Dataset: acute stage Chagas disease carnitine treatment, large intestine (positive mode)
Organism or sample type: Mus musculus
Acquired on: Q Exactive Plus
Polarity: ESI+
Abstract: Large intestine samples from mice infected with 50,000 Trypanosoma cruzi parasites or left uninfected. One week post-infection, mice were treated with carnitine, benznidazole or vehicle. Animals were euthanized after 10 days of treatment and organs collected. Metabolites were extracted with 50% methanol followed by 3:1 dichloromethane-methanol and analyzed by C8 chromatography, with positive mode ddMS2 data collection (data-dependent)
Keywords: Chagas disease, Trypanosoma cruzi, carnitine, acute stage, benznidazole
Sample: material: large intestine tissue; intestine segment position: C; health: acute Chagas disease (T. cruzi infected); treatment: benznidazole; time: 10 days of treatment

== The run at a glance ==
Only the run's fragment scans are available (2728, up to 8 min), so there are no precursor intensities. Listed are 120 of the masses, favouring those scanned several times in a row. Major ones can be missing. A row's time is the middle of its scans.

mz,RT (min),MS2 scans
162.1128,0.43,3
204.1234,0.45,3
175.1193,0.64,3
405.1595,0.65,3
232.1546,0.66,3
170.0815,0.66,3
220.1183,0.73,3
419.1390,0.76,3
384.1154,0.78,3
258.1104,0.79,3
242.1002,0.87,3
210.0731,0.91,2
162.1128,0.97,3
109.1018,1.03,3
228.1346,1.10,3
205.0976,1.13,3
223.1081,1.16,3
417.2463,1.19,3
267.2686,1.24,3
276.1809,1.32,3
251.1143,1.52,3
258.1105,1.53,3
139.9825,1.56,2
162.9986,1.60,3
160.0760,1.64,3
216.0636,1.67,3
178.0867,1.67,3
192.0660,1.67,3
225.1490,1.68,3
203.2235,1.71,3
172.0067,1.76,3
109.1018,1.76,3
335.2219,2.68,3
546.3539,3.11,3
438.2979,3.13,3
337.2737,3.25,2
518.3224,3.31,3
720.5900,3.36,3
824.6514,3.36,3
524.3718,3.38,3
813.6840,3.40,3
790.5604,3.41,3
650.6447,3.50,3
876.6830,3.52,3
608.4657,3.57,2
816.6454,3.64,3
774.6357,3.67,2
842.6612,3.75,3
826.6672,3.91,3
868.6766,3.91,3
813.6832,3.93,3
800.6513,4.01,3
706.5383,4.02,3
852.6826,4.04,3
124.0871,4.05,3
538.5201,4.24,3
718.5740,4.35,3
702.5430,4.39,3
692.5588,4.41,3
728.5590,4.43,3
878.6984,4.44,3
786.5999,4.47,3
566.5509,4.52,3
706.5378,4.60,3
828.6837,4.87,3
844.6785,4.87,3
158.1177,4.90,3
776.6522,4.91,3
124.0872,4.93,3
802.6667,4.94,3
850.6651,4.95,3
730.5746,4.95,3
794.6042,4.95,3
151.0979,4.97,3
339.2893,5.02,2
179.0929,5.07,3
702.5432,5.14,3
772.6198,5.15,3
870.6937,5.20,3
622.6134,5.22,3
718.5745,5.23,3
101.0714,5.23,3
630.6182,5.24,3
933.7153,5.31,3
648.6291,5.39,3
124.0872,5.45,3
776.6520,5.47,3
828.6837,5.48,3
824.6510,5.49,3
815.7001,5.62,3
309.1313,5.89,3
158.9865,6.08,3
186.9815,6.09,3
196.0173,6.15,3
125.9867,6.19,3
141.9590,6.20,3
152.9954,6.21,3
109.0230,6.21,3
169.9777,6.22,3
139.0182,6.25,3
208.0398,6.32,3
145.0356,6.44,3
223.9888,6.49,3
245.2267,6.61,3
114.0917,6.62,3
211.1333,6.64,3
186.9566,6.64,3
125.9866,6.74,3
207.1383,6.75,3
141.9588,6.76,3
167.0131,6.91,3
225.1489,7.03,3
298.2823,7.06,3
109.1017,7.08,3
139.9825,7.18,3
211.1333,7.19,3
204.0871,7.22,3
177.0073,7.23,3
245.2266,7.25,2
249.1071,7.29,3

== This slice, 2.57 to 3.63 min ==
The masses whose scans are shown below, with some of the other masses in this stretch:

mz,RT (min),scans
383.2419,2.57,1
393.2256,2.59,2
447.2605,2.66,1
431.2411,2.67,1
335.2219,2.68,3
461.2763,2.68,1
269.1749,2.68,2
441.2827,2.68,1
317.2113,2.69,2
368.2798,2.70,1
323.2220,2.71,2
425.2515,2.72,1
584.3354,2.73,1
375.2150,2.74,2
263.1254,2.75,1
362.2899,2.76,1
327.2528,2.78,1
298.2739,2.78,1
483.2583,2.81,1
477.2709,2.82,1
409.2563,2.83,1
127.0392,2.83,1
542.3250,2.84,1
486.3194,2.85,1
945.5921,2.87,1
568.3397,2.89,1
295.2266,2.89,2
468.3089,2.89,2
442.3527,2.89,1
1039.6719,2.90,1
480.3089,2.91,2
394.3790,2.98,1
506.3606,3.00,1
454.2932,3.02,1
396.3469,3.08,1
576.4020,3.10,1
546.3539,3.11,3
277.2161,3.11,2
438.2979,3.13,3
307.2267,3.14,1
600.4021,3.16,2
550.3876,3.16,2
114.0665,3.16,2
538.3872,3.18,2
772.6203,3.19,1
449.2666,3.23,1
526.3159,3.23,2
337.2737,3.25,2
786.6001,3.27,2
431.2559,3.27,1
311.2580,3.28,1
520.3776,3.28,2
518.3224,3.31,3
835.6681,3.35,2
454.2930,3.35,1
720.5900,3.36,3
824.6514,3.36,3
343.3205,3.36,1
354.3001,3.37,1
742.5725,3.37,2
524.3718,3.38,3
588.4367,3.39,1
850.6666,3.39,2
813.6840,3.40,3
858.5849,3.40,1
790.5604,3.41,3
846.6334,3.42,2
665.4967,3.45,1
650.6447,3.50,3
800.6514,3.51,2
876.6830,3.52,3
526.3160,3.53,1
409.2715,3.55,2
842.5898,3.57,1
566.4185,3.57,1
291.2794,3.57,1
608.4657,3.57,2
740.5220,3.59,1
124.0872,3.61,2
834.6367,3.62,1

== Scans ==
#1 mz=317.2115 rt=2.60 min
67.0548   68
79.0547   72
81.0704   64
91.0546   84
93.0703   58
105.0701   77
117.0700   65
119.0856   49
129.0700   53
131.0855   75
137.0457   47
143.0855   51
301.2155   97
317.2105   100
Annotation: Tentative composition C20H29O3+. Confidence 0.81.
Peak formulas, by exact mass: m/z 67.0548 C5H7+; m/z 79.0547 C6H7+; m/z 81.0704 C6H9+; m/z 91.0546 C7H7+; m/z 93.0703 C7H9+; m/z 105.0701 C8H9+; m/z 117.0700 C9H9+; m/z 119.0856 C9H11+; m/z 129.0700 C10H9+; m/z 131.0855 C10H11+; m/z 143.0855 C11H11+; m/z 317.2105 C20H29O3+ (precursor)

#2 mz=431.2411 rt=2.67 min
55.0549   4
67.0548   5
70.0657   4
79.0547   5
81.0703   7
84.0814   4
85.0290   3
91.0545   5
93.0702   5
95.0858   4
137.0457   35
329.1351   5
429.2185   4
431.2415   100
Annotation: Low-mass fragments fit 95.0858 C7H11+, 93.0702 C7H9+, 91.0545 C7H7+, 85.0290 C4H5O2+, 84.0814 C5H10N+, 81.0703 C6H9+, 79.0547 C6H7+, 70.0657 C4H8N+, 67.0548 C5H7+, 55.0549 C4H7+. No confident formula. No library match.

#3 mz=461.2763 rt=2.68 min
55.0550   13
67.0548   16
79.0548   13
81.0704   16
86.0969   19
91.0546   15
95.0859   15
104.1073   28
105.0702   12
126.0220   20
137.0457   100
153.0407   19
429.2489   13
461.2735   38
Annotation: Low-mass fragments fit 105.0702 C8H9+, 104.1073 C5H14NO+, 95.0859 C7H11+, 91.0546 C7H7+, 86.0969 C5H12N+, 81.0704 C6H9+, 79.0548 C6H7+, 67.0548 C5H7+, 55.0550 C4H7+. Tentative formulas, best first: C24H37N4O5+, score 0.18. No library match.

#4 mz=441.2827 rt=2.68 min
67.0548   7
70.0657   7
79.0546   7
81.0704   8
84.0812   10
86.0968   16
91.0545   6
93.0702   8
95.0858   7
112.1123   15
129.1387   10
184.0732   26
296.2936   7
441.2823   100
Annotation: Low-mass fragments fit 129.1387 C7H17N2+, 112.1123 C7H14N+, 95.0858 C7H11+, 93.0702 C7H9+, 91.0545 C7H7+, 86.0968 C5H12N+, 84.0812 C5H10N+, 81.0704 C6H9+, 79.0546 C6H7+, 70.0657 C4H8N+, 67.0548 C5H7+. No confident formula. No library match.

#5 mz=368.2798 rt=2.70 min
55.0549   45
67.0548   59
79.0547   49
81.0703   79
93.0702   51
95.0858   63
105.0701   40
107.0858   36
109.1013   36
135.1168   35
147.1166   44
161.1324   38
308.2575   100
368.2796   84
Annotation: Ion formula C21H38NO4+; adduct and structure open. Confidence 0.99.
Peak formulas, by exact mass: m/z 55.0549 C4H7+; m/z 67.0548 C5H7+; m/z 79.0547 C6H7+; m/z 81.0703 C6H9+; m/z 93.0702 C7H9+; m/z 95.0858 C7H11+; m/z 105.0701 C8H9+; m/z 107.0858 C8H11+; m/z 109.1013 C8H13+; m/z 135.1168 C10H15+; m/z 147.1166 C11H15+; m/z 161.1324 C12H17+; m/z 368.2796 C21H38NO4+ (precursor)

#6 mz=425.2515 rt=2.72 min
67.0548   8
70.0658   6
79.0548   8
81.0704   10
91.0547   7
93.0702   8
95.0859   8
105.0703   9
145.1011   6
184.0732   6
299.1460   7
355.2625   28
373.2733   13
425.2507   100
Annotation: Low-mass fragments fit 145.1011 C11H13+, 105.0703 C8H9+, 95.0859 C7H11+, 93.0702 C7H9+, 91.0547 C7H7+, 81.0704 C6H9+, 79.0548 C6H7+, 70.0658 C4H8N+, 67.0548 C5H7+. No confident formula. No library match.

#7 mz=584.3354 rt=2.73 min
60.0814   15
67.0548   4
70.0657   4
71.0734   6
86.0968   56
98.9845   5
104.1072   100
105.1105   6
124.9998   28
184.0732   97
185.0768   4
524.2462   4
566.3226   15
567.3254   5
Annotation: A weak lead: LPC 22:6;O, C30H50NO8P, [M+H]+. Confidence 0.59.
Peak formulas, by exact mass: m/z 60.0814 C3H10N+; m/z 86.0968 C5H12N+; m/z 98.9845 H4O4P+; m/z 104.1072 C5H14NO+; m/z 124.9998 C2H6O4P+; m/z 184.0732 C5H15NO4P+; m/z 566.3226 C30H49NO7P+ loss of H2O

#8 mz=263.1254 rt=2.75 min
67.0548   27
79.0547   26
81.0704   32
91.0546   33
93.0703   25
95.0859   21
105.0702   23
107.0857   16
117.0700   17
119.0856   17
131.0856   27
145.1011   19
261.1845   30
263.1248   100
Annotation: Low-mass fragments fit 119.0856 C9H11+, 107.0857 C8H11+, 105.0702 C8H9+, 95.0859 C7H11+, 93.0703 C7H9+, 91.0546 C7H7+, 81.0704 C6H9+, 79.0547 C6H7+, 67.0548 C5H7+. No confident formula. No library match.

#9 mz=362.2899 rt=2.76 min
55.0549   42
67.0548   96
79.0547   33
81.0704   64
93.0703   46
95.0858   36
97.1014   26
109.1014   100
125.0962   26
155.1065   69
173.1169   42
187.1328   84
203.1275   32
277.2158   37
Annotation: Ion C19H40NO5+, likely [M+NH4]+ of C19H36O5; structure open. Confidence 0.98. Likely class: Fatty Acyls.
Peak formulas, by exact mass: m/z 55.0549 C4H7+; m/z 67.0548 C5H7+; m/z 79.0547 C6H7+; m/z 81.0704 C6H9+; m/z 93.0703 C7H9+; m/z 95.0858 C7H11+; m/z 97.1014 C7H13+; m/z 109.1014 C8H13+; m/z 125.0962 C8H13O+; m/z 155.1065 C9H15O2+; m/z 173.1169 C9H17O3+; m/z 187.1328 C10H19O3+; m/z 203.1275 C10H19O4+; m/z 277.2158 C18H29O2+

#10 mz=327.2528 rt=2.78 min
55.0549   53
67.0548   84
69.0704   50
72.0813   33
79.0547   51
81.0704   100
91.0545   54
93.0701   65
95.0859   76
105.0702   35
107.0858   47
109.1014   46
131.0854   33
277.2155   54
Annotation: Ion C19H35O4+, likely [M+H]+ of C19H34O4; structure open. Confidence 0.73.
Peak formulas, by exact mass: m/z 55.0549 C4H7+; m/z 67.0548 C5H7+; m/z 69.0704 C5H9+; m/z 79.0547 C6H7+; m/z 81.0704 C6H9+; m/z 91.0545 C7H7+; m/z 93.0701 C7H9+; m/z 95.0859 C7H11+; m/z 105.0702 C8H9+; m/z 107.0858 C8H11+; m/z 109.1014 C8H13+; m/z 131.0854 C10H11+; m/z 277.2155 C18H29O2+

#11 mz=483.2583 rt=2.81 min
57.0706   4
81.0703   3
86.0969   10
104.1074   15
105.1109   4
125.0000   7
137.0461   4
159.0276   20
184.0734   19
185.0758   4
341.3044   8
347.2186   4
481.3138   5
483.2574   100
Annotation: Low-mass fragments fit 104.1074 C5H14NO+, 86.0969 C5H12N+, 81.0703 C6H9+, 57.0706 C4H9+. No confident formula. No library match.

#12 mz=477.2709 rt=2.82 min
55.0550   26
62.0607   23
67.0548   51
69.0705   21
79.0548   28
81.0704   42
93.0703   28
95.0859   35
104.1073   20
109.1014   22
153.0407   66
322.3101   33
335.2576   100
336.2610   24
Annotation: Tentative composition C24H37N4O6+. This spectrum alone may not be enough to confirm it. Confidence 0.71.
Peak formulas, by exact mass: m/z 55.0550 C4H7+; m/z 62.0607 C2H8NO+; m/z 67.0548 C5H7+; m/z 69.0705 C5H9+; m/z 79.0548 C6H7+; m/z 81.0704 C6H9+; m/z 93.0703 C7H9+; m/z 95.0859 C7H11+; m/z 104.1073 C5H14NO+; m/z 109.1014 C8H13+
Candidates for C24H36N4O6 [M+H]+, with the chance of each: CC(C)C(N)C(=O)NC(C(=O)NC(Cc1ccc(O)cc1)C(=O)N1CCCC1C(=O)O)C(C)C (in silico) 12%; not listed 88%

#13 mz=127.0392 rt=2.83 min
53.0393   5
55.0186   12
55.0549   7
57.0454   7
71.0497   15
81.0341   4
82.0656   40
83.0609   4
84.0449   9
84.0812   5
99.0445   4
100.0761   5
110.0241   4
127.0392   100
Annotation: Mass differences fit CO to 99.0445, CH2O2 to 81.0341, C2H2O3 to 53.0393. Low-mass fragments fit 99.0445 C5H7O2+, 81.0341 C5H5O+, 71.0497 C4H7O+, 57.0454 C2H5N2+, 55.0549 C4H7+, 55.0186 C3H3O+, 53.0393 C4H5+. No confident formula. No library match.

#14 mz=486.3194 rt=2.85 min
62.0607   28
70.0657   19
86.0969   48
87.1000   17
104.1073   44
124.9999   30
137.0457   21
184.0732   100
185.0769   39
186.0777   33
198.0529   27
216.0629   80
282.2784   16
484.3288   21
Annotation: Tentative composition C22H49NO8P+. Confidence 0.69.
Peak formulas, by exact mass: m/z 62.0607 C2H8NO+; m/z 70.0657 C4H8N+; m/z 86.0969 C5H12N+; m/z 104.1073 C5H14NO+; m/z 124.9999 C2H6O4P+; m/z 137.0457 C4H9O5+; m/z 184.0732 C5H15NO4P+; m/z 198.0529 C5H13NO5P+; m/z 216.0629 C5H15NO6P+; m/z 282.2784 C18H36NO+

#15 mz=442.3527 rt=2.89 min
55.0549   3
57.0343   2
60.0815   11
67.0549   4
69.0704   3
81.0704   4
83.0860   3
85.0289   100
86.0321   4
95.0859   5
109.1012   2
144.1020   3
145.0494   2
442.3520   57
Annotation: CAR 18:1;O, C25H47NO5, [M+H]+; acylcarnitine by its class-specific fragments.
Peak formulas, by exact mass: m/z 60.0815 C3H10N+; m/z 81.0704 C6H9+; m/z 85.0289 C4H5O2+; m/z 95.0859 C7H11+; m/z 442.3520 C25H48NO5+ (precursor)

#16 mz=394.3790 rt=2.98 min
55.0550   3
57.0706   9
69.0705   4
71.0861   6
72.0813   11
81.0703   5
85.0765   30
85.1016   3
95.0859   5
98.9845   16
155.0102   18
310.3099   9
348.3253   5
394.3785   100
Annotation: Low-mass fragments fit 95.0859 C7H11+, 85.1016 C6H13+, 85.0765 C4H9N2+, 81.0703 C6H9+, 72.0813 C4H10N+, 71.0861 C5H11+, 69.0705 C5H9+, 57.0706 C4H9+, 55.0550 C4H7+. No confident formula. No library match.

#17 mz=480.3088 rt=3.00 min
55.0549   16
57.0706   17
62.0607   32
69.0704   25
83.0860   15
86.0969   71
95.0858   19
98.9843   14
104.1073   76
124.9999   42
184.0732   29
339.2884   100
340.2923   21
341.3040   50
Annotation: Comes out with scan 15, and the two masses fit one molecule, C25H47NO5, as [M+H]+ there and [M+K]+ here. Without that clue: Ion formula C23H47NO7P+; adduct and structure open. Confidence 1.00. Likely class: Glycerophospholipids.
Peak formulas, by exact mass: m/z 55.0549 C4H7+; m/z 57.0706 C4H9+; m/z 62.0607 C2H8NO+; m/z 69.0704 C5H9+; m/z 83.0860 C6H11+; m/z 86.0969 C5H12N+; m/z 95.0858 C7H11+; m/z 98.9843 H4O4P+; m/z 104.1073 C5H14NO+; m/z 124.9999 C2H6O4P+; m/z 184.0732 C5H15NO4P+

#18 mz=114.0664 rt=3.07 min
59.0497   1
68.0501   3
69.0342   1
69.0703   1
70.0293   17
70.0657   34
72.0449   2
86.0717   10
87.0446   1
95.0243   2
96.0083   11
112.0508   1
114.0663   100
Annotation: Ion C4H8N3O+, likely [M+H]+ of C4H7N3O; structure open.

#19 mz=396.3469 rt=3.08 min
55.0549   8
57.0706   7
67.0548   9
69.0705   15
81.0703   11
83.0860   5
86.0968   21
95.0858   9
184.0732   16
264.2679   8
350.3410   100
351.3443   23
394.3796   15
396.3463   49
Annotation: A weak lead: FA 18:1 amide of leucine, C24H45NO3, [M+H]+. Confidence 0.51.
Peak formulas, by exact mass: m/z 55.0549 C4H7+; m/z 57.0706 C4H9+; m/z 67.0548 C5H7+; m/z 69.0705 C5H9+; m/z 81.0703 C6H9+; m/z 83.0860 C6H11+; m/z 86.0968 C5H12N+; m/z 95.0858 C7H11+; m/z 264.2679 C18H34N+; m/z 350.3410 C23H44NO+ loss of CH2O2; m/z 396.3463 C24H46NO3+ (precursor)

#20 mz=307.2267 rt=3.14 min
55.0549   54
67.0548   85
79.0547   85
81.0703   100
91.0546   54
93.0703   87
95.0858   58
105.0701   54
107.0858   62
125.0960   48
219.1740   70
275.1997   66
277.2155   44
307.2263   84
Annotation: Ion formula C19H31O3+; adduct and structure open. Confidence 1.00.
Peak formulas, by exact mass: m/z 55.0549 C4H7+; m/z 67.0548 C5H7+; m/z 79.0547 C6H7+; m/z 81.0703 C6H9+; m/z 91.0546 C7H7+; m/z 93.0703 C7H9+; m/z 95.0858 C7H11+; m/z 105.0701 C8H9+; m/z 107.0858 C8H11+; m/z 125.0960 C8H13O+; m/z 219.1740 C15H23O+ loss of C4H8O2; m/z 277.2155 C18H29O2+ loss of CH2O; m/z 307.2263 C19H31O3+ (precursor)

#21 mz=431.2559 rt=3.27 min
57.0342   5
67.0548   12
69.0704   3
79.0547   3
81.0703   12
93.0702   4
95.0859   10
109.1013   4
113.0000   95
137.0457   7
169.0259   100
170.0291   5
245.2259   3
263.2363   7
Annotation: Ion formula C22H40O6P+; adduct and structure open. Another ion of the same compound would help confirm this. Confidence 0.91.
Peak formulas, by exact mass: m/z 57.0342 C3H5O+; m/z 67.0548 C5H7+; m/z 81.0703 C6H9+; m/z 95.0859 C7H11+; m/z 113.0000 CH6O4P+; m/z 169.0259 C4H10O5P+; m/z 263.2363 C18H31O+

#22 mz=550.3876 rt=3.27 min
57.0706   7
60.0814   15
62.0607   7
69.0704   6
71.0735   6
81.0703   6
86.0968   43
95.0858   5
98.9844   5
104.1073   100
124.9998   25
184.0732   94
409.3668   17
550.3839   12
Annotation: Ion formula C28H57NO7P+; adduct and structure open. Confidence 1.00. Likely class: Glycerophospholipids.
Peak formulas, by exact mass: m/z 57.0706 C4H9+; m/z 60.0814 C3H10N+; m/z 62.0607 C2H8NO+; m/z 69.0704 C5H9+; m/z 81.0703 C6H9+; m/z 86.0968 C5H12N+; m/z 95.0858 C7H11+; m/z 98.9844 H4O4P+; m/z 104.1073 C5H14NO+; m/z 124.9998 C2H6O4P+; m/z 184.0732 C5H15NO4P+; m/z 409.3668 C26H49O3+; m/z 550.3839 C28H57NO7P+ (precursor)

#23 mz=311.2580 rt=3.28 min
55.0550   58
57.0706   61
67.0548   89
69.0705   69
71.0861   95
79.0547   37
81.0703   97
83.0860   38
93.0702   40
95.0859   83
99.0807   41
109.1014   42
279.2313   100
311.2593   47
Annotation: Ion formula C19H35O3+; adduct and structure open. Confidence 1.00. Likely class: Fatty Acyls.
Peak formulas, by exact mass: m/z 55.0550 C4H7+; m/z 57.0706 C4H9+; m/z 67.0548 C5H7+; m/z 69.0705 C5H9+; m/z 71.0861 C5H11+; m/z 79.0547 C6H7+; m/z 81.0703 C6H9+; m/z 83.0860 C6H11+; m/z 93.0702 C7H9+; m/z 95.0859 C7H11+; m/z 99.0807 C6H11O+; m/z 109.1014 C8H13+; m/z 279.2313 C18H31O2+ loss of CH4O; m/z 311.2593 C19H35O3+ (precursor)

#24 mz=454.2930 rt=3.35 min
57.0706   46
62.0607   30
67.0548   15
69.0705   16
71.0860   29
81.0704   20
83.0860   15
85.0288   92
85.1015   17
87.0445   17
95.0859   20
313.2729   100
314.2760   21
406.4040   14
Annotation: Ion formula C21H45NO7P+; adduct and structure open. Confidence 1.00.
Peak formulas, by exact mass: m/z 57.0706 C4H9+; m/z 62.0607 C2H8NO+; m/z 67.0548 C5H7+; m/z 69.0705 C5H9+; m/z 71.0860 C5H11+; m/z 81.0704 C6H9+; m/z 83.0860 C6H11+; m/z 85.0288 C4H5O2+; m/z 85.1015 C6H13+; m/z 87.0445 C4H7O2+; m/z 95.0859 C7H11+; m/z 313.2729 C19H37O3+

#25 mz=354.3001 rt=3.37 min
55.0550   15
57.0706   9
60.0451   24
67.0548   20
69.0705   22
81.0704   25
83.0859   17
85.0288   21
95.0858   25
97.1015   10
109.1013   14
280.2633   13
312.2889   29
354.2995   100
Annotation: Ion formula C21H40NO3+; adduct and structure open. Confidence 1.00. Likely class: Fatty Acyls.
Peak formulas, by exact mass: m/z 55.0550 C4H7+; m/z 57.0706 C4H9+; m/z 60.0451 C2H6NO+; m/z 67.0548 C5H7+; m/z 69.0705 C5H9+; m/z 81.0704 C6H9+; m/z 83.0859 C6H11+; m/z 85.0288 C4H5O2+; m/z 95.0858 C7H11+; m/z 97.1015 C7H13+; m/z 109.1013 C8H13+; m/z 280.2633 C18H34NO+ loss of C3H6O2; m/z 312.2889 C19H38NO2+ loss of C2H2O; m/z 354.2995 C21H40NO3+ (precursor)

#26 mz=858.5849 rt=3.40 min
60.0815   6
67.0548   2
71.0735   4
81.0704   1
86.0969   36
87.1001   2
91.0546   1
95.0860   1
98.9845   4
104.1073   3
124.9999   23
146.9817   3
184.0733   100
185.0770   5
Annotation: Tentative composition C46H85NO11P+. Confidence 0.80. Likely class: Glycerophospholipids.
Peak formulas, by exact mass: m/z 60.0815 C3H10N+; m/z 86.0969 C5H12N+; m/z 124.9999 C2H6O4P+; m/z 184.0733 C5H15NO4P+

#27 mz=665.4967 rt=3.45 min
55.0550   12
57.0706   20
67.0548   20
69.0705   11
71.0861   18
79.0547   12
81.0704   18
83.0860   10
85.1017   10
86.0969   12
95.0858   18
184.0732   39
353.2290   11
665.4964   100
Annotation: Low-mass fragments fit 95.0858 C7H11+, 86.0969 C5H12N+, 85.1017 C6H13+, 83.0860 C6H11+, 81.0704 C6H9+, 79.0547 C6H7+, 71.0861 C5H11+, 69.0705 C5H9+, 67.0548 C5H7+, 57.0706 C4H9+, 55.0550 C4H7+. No confident formula. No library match.

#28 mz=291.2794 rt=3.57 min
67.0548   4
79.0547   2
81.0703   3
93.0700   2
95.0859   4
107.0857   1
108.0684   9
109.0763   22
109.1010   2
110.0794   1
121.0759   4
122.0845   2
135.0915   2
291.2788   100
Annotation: Ion formula C19H35N2+; adduct and structure open. Confidence 0.99.
Peak formulas, by exact mass: m/z 67.0548 C5H7+; m/z 79.0547 C6H7+; m/z 81.0703 C6H9+; m/z 93.0700 C7H9+; m/z 95.0859 C7H11+; m/z 107.0857 C8H11+; m/z 108.0684 C6H8N2+•; m/z 109.0763 C6H9N2+; m/z 109.1010 C8H13+; m/z 121.0759 C7H9N2+; m/z 135.0915 C8H11N2+; m/z 291.2788 C19H35N2+ (precursor)

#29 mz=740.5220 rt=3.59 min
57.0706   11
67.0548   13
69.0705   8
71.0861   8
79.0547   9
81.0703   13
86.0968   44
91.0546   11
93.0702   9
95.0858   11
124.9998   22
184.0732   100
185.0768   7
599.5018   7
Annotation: Ion formula C41H75NO8P+; adduct and structure open. Confidence 1.00. Likely class: Glycerophospholipids.
Peak formulas, by exact mass: m/z 57.0706 C4H9+; m/z 67.0548 C5H7+; m/z 69.0705 C5H9+; m/z 71.0861 C5H11+; m/z 79.0547 C6H7+; m/z 81.0703 C6H9+; m/z 86.0968 C5H12N+; m/z 91.0546 C7H7+; m/z 93.0702 C7H9+; m/z 95.0858 C7H11+; m/z 124.9998 C2H6O4P+; m/z 184.0732 C5H15NO4P+; m/z 599.5018 C39H67O4+

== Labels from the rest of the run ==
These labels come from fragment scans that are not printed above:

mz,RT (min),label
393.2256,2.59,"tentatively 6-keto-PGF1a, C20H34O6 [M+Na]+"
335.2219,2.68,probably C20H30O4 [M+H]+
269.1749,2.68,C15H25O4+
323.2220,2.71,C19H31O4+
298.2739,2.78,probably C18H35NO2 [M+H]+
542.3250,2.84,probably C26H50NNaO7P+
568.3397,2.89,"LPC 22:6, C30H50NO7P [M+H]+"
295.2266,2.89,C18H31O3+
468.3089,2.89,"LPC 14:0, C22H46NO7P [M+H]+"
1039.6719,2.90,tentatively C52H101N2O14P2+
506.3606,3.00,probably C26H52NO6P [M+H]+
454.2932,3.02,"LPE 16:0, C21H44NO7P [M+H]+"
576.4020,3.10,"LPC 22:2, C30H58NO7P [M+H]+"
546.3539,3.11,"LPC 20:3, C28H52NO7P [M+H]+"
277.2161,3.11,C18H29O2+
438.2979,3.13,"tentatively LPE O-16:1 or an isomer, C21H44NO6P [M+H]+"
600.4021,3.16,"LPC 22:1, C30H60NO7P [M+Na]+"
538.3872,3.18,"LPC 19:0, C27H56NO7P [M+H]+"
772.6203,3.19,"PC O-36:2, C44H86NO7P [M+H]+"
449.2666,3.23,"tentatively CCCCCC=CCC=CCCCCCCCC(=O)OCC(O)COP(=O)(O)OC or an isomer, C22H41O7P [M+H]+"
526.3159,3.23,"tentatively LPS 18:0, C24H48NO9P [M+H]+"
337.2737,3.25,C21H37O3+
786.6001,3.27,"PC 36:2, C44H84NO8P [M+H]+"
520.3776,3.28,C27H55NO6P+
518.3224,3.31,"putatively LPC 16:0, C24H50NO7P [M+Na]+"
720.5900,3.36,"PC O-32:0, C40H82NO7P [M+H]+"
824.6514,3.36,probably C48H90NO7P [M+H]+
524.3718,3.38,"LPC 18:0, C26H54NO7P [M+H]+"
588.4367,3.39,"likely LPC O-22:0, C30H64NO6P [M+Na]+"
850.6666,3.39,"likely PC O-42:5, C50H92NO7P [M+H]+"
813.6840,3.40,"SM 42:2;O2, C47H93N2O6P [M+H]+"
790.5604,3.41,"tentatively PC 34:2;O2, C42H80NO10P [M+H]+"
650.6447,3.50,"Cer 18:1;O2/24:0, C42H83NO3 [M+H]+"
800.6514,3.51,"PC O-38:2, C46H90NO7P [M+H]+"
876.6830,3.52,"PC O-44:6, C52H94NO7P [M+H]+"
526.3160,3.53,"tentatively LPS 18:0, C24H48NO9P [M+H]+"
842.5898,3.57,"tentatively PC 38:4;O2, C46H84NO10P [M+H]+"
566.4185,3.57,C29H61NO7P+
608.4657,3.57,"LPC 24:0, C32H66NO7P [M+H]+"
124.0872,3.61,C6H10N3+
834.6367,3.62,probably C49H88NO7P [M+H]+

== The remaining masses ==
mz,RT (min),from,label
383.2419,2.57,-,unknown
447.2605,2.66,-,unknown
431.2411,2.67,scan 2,unknown
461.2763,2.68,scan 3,unknown
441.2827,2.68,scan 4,unknown
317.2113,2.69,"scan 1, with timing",probably [M+H-H2O]+ of the molecule that gives 335.2219 (C20H30O4)
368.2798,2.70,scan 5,C21H38NO4+
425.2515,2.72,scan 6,unknown
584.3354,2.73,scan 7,"tentatively LPC 22:6;O, C30H50NO8P [M+H]+"
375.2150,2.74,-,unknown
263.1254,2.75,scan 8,unknown
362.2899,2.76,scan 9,probably C19H36O5 [M+NH4]+
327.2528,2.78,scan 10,probably C19H34O4 [M+H]+
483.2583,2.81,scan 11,unknown
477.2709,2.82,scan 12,tentatively C24H37N4O6+
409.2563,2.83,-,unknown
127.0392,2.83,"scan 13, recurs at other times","unknown (perhaps background, or a peak's tail)"
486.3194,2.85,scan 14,tentatively C22H49NO8P+
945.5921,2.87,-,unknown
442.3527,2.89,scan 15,"CAR 18:1;O, C25H47NO5 [M+H]+"
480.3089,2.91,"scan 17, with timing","C23H47NO7P+, though it may just be [M+K]+ of the molecule that gives 442.3527 (CAR 18:1;O)"
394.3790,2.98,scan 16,unknown
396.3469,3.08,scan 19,"tentatively FA 18:1 amide of leucine, C24H45NO3 [M+H]+"
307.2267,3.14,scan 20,C19H31O3+
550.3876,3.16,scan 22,C28H57NO7P+
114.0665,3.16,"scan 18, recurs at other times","probably C4H7N3O [M+H]+ (perhaps background, or a peak's tail)"
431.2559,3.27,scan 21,probably C22H40O6P+
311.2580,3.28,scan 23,C19H35O3+
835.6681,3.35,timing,probably [M+Na]+ of the molecule that gives 813.6840 (SM 42:2;O2)
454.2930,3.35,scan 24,C21H45NO7P+
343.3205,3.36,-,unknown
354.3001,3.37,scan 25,C21H40NO3+
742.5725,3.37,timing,probably [M+Na]+ of the molecule that gives 720.5900 (PC O-32:0)
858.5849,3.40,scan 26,tentatively C46H85NO11P+
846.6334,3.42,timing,probably [M+Na]+ of the molecule that gives 824.6514 (C48H90NO7P)
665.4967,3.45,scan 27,unknown
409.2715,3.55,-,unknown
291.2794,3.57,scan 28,C19H35N2+
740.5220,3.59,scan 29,C41H75NO8P+

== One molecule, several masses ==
- At 2.68 min, 2 masses probably come from one molecule, C20H30O4: 335.2219 [M+H]+ and 317.2113 [M+H-H2O]+.
- At 3.36 min, 2 masses probably come from one molecule, PC O-32:0 (C40H82NO7P): 720.5900 [M+H]+ and 742.5725 [M+Na]+.
- At 3.36 min, 2 masses probably come from one molecule, C48H90NO7P: 824.6514 [M+H]+ and 846.6334 [M+Na]+.
- At 3.40 min, 2 masses probably come from one molecule, SM 42:2;O2 (C47H93N2O6P): 813.6840 [M+H]+ and 835.6681 [M+Na]+.